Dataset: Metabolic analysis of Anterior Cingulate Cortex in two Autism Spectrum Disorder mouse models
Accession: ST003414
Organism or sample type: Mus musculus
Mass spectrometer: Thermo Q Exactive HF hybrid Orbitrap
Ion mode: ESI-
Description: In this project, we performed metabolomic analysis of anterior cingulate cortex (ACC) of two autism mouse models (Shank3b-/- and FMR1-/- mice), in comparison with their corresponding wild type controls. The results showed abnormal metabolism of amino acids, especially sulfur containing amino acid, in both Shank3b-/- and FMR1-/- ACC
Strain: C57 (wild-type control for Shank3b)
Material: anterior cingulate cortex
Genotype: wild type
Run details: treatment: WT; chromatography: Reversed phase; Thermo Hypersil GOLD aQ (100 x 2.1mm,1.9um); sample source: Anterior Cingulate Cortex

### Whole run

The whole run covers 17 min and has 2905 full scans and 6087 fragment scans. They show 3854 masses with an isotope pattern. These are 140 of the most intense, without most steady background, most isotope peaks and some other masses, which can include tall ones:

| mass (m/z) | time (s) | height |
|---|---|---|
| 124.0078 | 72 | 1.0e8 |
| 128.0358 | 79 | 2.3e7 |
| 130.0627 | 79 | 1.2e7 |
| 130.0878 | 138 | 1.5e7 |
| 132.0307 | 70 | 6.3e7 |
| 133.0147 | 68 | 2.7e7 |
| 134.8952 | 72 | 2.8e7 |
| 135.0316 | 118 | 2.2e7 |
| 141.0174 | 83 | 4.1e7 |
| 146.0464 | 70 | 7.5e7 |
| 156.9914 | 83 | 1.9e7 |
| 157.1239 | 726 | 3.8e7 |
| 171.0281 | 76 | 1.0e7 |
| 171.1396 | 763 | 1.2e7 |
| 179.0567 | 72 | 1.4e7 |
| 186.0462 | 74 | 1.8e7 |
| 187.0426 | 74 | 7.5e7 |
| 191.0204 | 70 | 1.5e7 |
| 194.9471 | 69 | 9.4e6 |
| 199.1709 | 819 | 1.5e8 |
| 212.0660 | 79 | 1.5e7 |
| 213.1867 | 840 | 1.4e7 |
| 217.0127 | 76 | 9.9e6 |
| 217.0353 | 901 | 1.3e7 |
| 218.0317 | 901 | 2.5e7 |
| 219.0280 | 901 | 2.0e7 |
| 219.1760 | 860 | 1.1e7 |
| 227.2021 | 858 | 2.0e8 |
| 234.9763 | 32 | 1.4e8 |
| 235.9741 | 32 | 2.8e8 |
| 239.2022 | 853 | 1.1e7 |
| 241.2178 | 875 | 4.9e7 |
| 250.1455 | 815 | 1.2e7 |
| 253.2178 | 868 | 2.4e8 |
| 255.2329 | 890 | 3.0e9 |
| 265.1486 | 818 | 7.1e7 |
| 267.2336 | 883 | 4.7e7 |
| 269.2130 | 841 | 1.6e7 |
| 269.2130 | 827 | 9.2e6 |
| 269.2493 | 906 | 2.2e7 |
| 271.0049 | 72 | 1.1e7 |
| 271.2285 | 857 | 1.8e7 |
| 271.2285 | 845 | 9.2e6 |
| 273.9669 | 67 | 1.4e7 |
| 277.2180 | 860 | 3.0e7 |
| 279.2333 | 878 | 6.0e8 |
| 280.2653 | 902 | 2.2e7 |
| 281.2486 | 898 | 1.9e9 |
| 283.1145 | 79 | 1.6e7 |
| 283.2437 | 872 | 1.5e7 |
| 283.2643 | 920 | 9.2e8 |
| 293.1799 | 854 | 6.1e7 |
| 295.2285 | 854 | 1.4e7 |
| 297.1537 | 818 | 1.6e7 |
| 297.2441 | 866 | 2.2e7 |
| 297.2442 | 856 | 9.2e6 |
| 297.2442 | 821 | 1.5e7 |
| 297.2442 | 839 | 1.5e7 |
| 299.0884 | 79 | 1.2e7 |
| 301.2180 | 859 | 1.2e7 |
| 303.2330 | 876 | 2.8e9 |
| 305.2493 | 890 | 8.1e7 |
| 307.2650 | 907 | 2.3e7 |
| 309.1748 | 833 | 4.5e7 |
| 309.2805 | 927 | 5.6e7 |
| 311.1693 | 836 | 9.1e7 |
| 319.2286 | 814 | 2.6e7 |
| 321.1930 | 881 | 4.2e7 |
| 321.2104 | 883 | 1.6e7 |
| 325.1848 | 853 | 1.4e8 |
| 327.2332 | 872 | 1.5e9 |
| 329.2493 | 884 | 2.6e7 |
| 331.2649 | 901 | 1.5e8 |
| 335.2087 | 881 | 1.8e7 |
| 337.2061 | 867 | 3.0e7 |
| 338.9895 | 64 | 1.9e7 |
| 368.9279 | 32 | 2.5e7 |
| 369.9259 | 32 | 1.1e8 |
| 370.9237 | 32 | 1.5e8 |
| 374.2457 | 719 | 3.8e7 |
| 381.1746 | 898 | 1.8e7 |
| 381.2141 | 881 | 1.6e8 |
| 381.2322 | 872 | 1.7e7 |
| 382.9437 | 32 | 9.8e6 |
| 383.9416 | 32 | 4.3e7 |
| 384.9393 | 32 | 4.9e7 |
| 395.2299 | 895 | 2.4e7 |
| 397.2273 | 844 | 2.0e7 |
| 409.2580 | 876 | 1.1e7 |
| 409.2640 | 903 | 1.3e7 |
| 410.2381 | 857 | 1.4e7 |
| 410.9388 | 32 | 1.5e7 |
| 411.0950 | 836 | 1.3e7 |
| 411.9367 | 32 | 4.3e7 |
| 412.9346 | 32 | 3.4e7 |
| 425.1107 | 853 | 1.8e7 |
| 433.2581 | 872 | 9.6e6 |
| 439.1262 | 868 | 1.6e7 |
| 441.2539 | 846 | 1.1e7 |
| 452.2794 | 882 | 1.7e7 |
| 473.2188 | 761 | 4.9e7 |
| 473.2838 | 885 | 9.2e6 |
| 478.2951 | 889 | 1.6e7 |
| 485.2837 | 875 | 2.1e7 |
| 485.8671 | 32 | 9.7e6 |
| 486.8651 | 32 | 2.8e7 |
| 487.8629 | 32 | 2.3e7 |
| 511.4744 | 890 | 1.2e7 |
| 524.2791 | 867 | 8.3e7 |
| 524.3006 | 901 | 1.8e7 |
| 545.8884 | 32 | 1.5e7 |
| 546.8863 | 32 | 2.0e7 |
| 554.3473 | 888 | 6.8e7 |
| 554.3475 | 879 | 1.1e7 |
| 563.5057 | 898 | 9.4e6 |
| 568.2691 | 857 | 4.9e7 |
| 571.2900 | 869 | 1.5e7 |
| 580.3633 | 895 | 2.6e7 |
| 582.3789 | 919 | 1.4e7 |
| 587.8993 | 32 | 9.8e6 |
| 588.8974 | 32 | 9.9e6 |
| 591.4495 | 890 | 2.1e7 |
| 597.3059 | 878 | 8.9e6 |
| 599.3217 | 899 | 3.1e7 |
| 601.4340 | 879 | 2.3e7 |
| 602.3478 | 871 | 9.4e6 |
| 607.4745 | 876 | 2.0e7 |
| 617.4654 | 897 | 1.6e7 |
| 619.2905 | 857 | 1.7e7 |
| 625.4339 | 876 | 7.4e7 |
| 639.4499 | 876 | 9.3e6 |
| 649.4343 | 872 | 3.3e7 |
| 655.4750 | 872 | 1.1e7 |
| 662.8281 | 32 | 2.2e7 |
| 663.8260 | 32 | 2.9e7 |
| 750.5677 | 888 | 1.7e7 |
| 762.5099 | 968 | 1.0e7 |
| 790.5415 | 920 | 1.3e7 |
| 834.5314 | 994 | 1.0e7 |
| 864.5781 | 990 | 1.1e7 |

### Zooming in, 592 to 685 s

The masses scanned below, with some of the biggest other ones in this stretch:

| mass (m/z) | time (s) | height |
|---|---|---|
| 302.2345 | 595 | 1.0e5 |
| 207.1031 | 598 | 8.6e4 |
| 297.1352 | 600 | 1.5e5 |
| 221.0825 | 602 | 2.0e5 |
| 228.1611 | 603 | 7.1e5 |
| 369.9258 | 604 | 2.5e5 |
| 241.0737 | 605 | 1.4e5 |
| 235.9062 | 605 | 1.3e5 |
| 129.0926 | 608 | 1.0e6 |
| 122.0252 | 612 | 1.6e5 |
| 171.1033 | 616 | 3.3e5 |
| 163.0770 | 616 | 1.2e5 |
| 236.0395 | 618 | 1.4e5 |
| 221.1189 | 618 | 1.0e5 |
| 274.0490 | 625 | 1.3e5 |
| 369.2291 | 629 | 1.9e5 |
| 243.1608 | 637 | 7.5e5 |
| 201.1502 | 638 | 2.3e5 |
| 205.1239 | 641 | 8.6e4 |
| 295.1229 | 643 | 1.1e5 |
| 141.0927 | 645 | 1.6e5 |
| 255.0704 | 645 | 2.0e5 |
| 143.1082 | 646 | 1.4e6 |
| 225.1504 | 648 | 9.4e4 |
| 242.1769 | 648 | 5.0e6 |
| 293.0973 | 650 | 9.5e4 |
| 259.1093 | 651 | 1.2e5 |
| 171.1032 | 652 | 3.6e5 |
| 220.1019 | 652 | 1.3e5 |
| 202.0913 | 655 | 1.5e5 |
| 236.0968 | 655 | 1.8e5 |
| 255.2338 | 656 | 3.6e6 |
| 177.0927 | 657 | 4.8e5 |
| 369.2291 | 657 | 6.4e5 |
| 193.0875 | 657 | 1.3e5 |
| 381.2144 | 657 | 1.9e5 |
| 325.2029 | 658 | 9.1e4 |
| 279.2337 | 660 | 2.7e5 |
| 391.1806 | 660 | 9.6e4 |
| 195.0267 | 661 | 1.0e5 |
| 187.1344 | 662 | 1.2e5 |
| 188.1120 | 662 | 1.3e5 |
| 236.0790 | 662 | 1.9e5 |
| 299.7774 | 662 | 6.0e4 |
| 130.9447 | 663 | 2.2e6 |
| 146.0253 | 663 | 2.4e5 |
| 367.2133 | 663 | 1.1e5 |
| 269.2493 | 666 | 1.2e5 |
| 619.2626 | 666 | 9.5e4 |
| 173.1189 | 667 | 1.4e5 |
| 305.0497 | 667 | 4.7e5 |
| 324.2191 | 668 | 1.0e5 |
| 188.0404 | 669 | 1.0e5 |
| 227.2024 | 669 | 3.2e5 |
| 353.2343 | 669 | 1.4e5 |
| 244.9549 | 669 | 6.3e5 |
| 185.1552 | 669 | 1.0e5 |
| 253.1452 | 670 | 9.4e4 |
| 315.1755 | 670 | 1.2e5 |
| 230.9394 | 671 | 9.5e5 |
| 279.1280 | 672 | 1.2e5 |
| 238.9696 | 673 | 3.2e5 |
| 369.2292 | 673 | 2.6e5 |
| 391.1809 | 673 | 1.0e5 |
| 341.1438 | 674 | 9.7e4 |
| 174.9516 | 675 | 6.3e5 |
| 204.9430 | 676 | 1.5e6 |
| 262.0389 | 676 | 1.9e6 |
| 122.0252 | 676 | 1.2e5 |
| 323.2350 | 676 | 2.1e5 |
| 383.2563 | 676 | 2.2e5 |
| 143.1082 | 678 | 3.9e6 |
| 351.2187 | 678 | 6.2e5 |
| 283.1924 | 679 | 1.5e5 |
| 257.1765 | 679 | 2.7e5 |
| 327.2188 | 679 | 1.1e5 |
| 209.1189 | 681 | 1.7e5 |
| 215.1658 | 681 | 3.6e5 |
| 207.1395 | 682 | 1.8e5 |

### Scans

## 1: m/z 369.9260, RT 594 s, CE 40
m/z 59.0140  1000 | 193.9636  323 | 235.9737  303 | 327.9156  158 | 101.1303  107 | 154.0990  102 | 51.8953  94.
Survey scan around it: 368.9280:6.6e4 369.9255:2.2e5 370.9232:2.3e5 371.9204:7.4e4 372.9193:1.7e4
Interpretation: Reads as inorganic or metal-containing ion.

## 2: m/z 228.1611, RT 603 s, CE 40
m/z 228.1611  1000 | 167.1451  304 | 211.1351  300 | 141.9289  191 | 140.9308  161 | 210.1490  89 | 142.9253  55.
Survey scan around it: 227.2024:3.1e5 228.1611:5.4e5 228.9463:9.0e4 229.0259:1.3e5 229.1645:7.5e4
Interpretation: Fragments: 211.1351 C12H19O3-, 167.1451 C11H19O-. C12H22NO3-; most likely C12H23NO3 as [M-H]-. No structure assigned.
Chance of each structure for C12H23NO3 [M-H]-:
- 0.20 12-amino-12-oxododecanoic acid, NC(=O)CCCCCCCCCCC(=O)O (in silico)
- 0.80 not listed

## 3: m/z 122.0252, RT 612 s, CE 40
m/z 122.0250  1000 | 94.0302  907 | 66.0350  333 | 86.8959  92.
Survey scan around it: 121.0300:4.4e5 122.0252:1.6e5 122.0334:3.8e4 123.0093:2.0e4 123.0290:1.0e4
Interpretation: Fragments: 94.0302 C5H4NO-, 66.0350 C4H4N-. C6H4NO2-; most likely C6H5NO2 as [M-H]-. No structure assigned.
Chance of each structure for C6H5NO2 [M-H]-:
- 0.06 3-Hydroxyisonicotinaldehyde, O=Cc1ccncc1O
- 0.04 2-methylpyridine-3,4-dione, CC1=NC=CC(=O)C1=O
- 0.90 not listed

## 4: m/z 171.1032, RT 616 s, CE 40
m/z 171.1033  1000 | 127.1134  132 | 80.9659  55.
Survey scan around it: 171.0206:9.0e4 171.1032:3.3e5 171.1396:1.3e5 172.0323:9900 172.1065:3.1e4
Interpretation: Ion formula C9H15O3-; adduct and structure open.

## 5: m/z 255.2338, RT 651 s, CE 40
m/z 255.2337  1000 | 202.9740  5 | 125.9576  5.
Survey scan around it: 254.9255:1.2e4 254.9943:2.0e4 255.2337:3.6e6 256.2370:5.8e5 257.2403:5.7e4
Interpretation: Ion formula probably C16H31O2-. A better scan would help confirm this.

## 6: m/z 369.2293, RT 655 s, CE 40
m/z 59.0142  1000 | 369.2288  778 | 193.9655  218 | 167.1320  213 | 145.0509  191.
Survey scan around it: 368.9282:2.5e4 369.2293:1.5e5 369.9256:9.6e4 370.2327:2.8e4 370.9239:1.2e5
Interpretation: Ion formula C20H33O6-; adduct and structure open. A better scan would help confirm this.
Chance of each structure for C19H32O4 [M+HCOO]-:
- 0.20 1-Acetoxy-2-hydroxy-16-heptadecyn-4-one, C#CCCCCCCCCCCCC(=O)CC(O)COC(C)=O
- 0.80 not listed

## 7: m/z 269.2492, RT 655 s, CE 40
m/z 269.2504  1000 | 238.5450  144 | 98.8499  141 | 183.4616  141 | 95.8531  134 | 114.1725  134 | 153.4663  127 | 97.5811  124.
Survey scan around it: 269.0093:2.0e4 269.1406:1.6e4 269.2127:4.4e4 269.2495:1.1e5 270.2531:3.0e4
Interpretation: Ion formula probably C17H33O2-. A better scan would help confirm this.

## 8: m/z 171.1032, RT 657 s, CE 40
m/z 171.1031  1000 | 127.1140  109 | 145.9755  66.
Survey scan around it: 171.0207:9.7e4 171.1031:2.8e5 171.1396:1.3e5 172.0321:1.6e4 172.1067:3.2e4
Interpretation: Neutral losses: CO2 to 127.1140. Ion formula C9H15O3-; adduct and structure open. A better scan would help confirm this.

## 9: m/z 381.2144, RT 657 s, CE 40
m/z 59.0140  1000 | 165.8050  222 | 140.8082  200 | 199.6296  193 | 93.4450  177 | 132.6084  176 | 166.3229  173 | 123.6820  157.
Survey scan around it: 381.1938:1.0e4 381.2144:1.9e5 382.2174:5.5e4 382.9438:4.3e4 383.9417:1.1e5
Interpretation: Ion formula probably C17H33O9-. A better scan would help confirm this. Much of the strong signal is not assigned to this ion.

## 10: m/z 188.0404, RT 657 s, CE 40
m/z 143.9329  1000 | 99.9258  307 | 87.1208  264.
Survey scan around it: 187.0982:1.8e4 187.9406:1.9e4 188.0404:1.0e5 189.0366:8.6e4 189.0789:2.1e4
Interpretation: Reads as inorganic or metal-containing ion. A better scan would help confirm this.

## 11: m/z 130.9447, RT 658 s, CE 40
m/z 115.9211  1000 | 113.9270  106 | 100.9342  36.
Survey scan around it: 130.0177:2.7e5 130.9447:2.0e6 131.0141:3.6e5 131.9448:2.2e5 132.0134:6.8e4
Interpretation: Reads as inorganic or metal-containing ion.

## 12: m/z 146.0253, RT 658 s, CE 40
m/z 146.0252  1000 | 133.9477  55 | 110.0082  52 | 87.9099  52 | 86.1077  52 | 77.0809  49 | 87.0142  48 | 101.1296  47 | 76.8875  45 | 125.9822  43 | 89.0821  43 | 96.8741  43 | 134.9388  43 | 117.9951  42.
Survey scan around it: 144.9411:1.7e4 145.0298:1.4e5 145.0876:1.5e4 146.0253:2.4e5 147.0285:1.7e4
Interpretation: Ion formula probably C8H4NO2-. A better scan would help confirm this.

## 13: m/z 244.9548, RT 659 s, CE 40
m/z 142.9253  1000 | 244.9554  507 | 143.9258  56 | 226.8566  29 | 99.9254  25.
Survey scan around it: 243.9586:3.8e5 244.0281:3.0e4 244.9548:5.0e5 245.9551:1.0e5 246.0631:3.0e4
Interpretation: Formula candidates: C5H5BrF3N2O- 0.98. If right, neutral C5H6BrF3N2O, [M-H]-. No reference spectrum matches.

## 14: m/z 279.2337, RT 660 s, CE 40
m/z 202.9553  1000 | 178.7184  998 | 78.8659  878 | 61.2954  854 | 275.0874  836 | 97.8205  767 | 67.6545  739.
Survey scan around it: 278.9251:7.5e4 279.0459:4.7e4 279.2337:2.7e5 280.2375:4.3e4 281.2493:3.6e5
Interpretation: Ion formula C18H31O2-; adduct and structure open. A better scan would help confirm this. Much of the strong signal is not assigned to this ion.

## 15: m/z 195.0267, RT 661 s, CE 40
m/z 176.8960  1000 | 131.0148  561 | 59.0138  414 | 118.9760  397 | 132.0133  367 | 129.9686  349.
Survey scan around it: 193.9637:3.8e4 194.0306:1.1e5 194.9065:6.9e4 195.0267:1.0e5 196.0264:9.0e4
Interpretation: Reads as inorganic or metal-containing ion. A better scan would help confirm this.

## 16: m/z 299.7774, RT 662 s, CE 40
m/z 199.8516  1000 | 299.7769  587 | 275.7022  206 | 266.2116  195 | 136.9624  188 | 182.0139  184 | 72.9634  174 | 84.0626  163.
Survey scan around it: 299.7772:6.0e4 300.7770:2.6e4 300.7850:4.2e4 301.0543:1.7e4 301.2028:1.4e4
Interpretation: Reads as inorganic or metal-containing ion.

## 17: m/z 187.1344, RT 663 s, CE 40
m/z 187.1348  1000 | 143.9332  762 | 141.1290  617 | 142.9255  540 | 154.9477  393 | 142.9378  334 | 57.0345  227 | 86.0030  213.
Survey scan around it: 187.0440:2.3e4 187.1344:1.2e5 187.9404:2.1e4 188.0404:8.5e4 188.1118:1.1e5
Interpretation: Neutral losses: CH2O2 to 141.1290. Assigned ions: 141.1290 C9H17O-, 57.0345 C3H5O-. Ion formula C10H19O3-; adduct and structure open. Much of the strong signal is not assigned to this ion.

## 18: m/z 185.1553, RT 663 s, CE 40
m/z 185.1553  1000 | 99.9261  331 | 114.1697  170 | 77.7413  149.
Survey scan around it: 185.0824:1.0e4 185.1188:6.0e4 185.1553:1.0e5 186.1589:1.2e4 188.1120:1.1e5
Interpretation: Ion formula C11H21O2-; adduct and structure open. A better scan would help confirm this.

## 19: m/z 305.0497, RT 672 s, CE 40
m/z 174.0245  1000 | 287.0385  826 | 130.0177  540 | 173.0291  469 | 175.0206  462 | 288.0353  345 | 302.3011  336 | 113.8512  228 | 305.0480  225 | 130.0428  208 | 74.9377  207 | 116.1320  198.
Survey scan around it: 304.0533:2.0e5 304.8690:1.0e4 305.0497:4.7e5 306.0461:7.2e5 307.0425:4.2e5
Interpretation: Neutral losses: H2O to 287.0385. Formula candidates: C18H10ClN2O- 0.28. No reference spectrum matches.

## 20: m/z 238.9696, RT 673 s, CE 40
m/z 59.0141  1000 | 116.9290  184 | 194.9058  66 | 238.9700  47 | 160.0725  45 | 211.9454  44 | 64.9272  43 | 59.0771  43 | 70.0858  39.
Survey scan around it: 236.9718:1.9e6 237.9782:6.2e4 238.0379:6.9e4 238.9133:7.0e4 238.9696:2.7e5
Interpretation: Formula candidates: C6H7O6S2- 0.42. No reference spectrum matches.

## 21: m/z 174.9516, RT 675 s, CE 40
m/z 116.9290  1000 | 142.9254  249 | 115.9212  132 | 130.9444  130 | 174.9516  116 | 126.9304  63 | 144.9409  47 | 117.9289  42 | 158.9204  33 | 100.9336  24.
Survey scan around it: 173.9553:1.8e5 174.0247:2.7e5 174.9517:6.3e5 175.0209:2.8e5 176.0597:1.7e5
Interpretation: Reads as inorganic or metal-containing ion.

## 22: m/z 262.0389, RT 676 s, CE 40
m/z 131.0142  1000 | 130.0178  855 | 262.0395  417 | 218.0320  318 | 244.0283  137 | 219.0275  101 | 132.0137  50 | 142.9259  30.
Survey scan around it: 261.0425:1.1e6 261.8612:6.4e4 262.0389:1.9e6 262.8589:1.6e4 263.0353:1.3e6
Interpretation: Reads as metal adduct ion.

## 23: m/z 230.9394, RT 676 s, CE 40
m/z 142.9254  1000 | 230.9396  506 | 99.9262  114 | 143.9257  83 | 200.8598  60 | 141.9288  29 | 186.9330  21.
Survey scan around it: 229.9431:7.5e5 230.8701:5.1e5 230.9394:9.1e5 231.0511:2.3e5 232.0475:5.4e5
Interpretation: Reads as inorganic or metal-containing ion.

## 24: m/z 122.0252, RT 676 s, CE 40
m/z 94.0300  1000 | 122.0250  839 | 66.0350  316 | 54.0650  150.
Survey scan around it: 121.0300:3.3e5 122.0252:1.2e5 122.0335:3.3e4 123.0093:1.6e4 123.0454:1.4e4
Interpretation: Peaks explained: 94.0300 C5H4NO-, 66.0350 C4H4N-. C6H4NO2-; most likely C6H5NO2 as [M-H]-. No structure assigned.
Chance of each structure for C6H5NO2 [M-H]-:
- 0.07 3-Hydroxyisonicotinaldehyde, O=Cc1ccncc1O
- 0.04 4-oxo-1H-pyridine-2-carbaldehyde, O=Cc1cc(=O)cc[nH]1
- 0.89 not listed

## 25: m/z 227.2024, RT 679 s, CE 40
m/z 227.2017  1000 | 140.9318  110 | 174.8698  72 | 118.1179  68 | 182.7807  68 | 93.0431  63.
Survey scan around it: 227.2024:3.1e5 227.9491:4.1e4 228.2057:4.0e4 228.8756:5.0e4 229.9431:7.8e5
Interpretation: Ion formula probably C14H27O2-.

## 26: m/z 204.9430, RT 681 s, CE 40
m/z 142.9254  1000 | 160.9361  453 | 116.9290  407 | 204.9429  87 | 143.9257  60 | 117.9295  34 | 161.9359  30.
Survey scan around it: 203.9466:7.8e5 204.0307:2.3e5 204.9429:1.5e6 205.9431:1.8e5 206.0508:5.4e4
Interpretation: Reads as inorganic or metal-containing ion.

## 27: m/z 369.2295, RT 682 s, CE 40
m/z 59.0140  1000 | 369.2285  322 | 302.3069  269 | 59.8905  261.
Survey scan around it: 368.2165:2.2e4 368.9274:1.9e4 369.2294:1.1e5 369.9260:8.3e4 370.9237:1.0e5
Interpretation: Ion formula probably C20H33O6-.

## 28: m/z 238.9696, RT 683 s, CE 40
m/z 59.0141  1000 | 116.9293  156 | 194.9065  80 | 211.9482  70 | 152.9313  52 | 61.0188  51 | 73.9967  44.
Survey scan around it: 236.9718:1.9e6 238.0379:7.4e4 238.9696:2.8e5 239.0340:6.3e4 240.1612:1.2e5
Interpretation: Formula candidates: C6H7O6S2- 0.21. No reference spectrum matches.

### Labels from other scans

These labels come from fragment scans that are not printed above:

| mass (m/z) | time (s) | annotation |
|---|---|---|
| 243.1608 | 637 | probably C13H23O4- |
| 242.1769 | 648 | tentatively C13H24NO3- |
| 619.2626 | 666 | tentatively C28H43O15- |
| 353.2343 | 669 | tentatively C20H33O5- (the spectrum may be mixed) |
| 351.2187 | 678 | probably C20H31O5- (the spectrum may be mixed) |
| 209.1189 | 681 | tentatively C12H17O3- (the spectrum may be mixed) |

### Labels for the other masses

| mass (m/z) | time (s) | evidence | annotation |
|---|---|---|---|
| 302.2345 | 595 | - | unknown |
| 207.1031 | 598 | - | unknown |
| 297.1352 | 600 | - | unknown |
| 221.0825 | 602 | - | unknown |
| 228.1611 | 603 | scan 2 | probably C12H23NO3 [M-H]- |
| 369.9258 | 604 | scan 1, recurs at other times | probably an inorganic or metal-containing ion (perhaps background, or a peak's tail) |
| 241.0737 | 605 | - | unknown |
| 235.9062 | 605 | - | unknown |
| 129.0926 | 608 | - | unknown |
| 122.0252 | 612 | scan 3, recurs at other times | probably C6H5NO2 [M-H]- (perhaps background, or a peak's tail) |
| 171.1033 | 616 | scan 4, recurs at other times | C9H15O3- (perhaps background, or a peak's tail) |
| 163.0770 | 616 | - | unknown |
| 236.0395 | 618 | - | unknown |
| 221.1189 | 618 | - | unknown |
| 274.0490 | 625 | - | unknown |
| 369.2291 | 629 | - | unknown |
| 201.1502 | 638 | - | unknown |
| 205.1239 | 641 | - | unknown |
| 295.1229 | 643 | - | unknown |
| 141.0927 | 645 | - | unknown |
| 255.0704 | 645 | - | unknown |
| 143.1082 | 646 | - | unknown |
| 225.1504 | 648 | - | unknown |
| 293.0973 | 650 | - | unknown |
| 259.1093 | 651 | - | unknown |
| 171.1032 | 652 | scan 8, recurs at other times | probably C9H15O3- (perhaps background, or a peak's tail) |
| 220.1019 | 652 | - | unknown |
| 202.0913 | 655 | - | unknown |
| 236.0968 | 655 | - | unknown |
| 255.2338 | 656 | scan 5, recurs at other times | tentatively C16H31O2- (perhaps background, or a peak's tail) |
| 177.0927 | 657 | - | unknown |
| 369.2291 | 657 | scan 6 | probably C20H33O6- |
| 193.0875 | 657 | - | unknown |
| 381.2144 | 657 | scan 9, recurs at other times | tentatively C17H33O9- (the spectrum may be mixed) (perhaps background, or a peak's tail) |
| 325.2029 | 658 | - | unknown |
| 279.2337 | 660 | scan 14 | probably C18H31O2- (the spectrum may be mixed) |
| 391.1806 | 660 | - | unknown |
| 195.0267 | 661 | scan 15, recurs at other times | probably an inorganic or metal-containing ion (perhaps background, or a peak's tail) |
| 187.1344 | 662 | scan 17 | probably C10H19O3- (the spectrum may be mixed) |
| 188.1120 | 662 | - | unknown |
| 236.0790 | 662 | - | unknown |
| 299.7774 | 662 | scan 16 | probably an inorganic or metal-containing ion |
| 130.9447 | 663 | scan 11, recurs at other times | probably an inorganic or metal-containing ion (perhaps background, or a peak's tail) |
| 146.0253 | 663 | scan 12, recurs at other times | tentatively C8H4NO2- (perhaps background, or a peak's tail) |
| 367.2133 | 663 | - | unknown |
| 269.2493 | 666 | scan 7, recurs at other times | tentatively C17H33O2- (perhaps background, or a peak's tail) |
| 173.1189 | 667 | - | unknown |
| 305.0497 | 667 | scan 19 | unknown |
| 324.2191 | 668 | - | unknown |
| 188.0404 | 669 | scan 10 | probably an inorganic or metal-containing ion |
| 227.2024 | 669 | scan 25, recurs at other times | tentatively C14H27O2- (perhaps background, or a peak's tail) |
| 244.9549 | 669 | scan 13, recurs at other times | unknown (perhaps background, or a peak's tail) |
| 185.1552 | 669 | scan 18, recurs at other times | probably C11H21O2- (perhaps background, or a peak's tail) |
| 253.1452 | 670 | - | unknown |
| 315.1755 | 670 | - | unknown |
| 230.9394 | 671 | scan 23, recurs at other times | probably an inorganic or metal-containing ion (perhaps background, or a peak's tail) |
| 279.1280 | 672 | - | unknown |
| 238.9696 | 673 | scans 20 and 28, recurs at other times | unknown (perhaps background, or a peak's tail) |
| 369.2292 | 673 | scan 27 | tentatively C20H33O6- |
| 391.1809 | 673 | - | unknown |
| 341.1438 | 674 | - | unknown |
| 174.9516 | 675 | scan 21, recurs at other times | probably an inorganic or metal-containing ion (perhaps background, or a peak's tail) |
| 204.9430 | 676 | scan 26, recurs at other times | probably an inorganic or metal-containing ion (perhaps background, or a peak's tail) |
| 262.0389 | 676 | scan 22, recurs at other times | probably a metal adduct ion (perhaps background, or a peak's tail) |
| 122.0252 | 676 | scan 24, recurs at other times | probably C6H5NO2 [M-H]- (perhaps background, or a peak's tail) |
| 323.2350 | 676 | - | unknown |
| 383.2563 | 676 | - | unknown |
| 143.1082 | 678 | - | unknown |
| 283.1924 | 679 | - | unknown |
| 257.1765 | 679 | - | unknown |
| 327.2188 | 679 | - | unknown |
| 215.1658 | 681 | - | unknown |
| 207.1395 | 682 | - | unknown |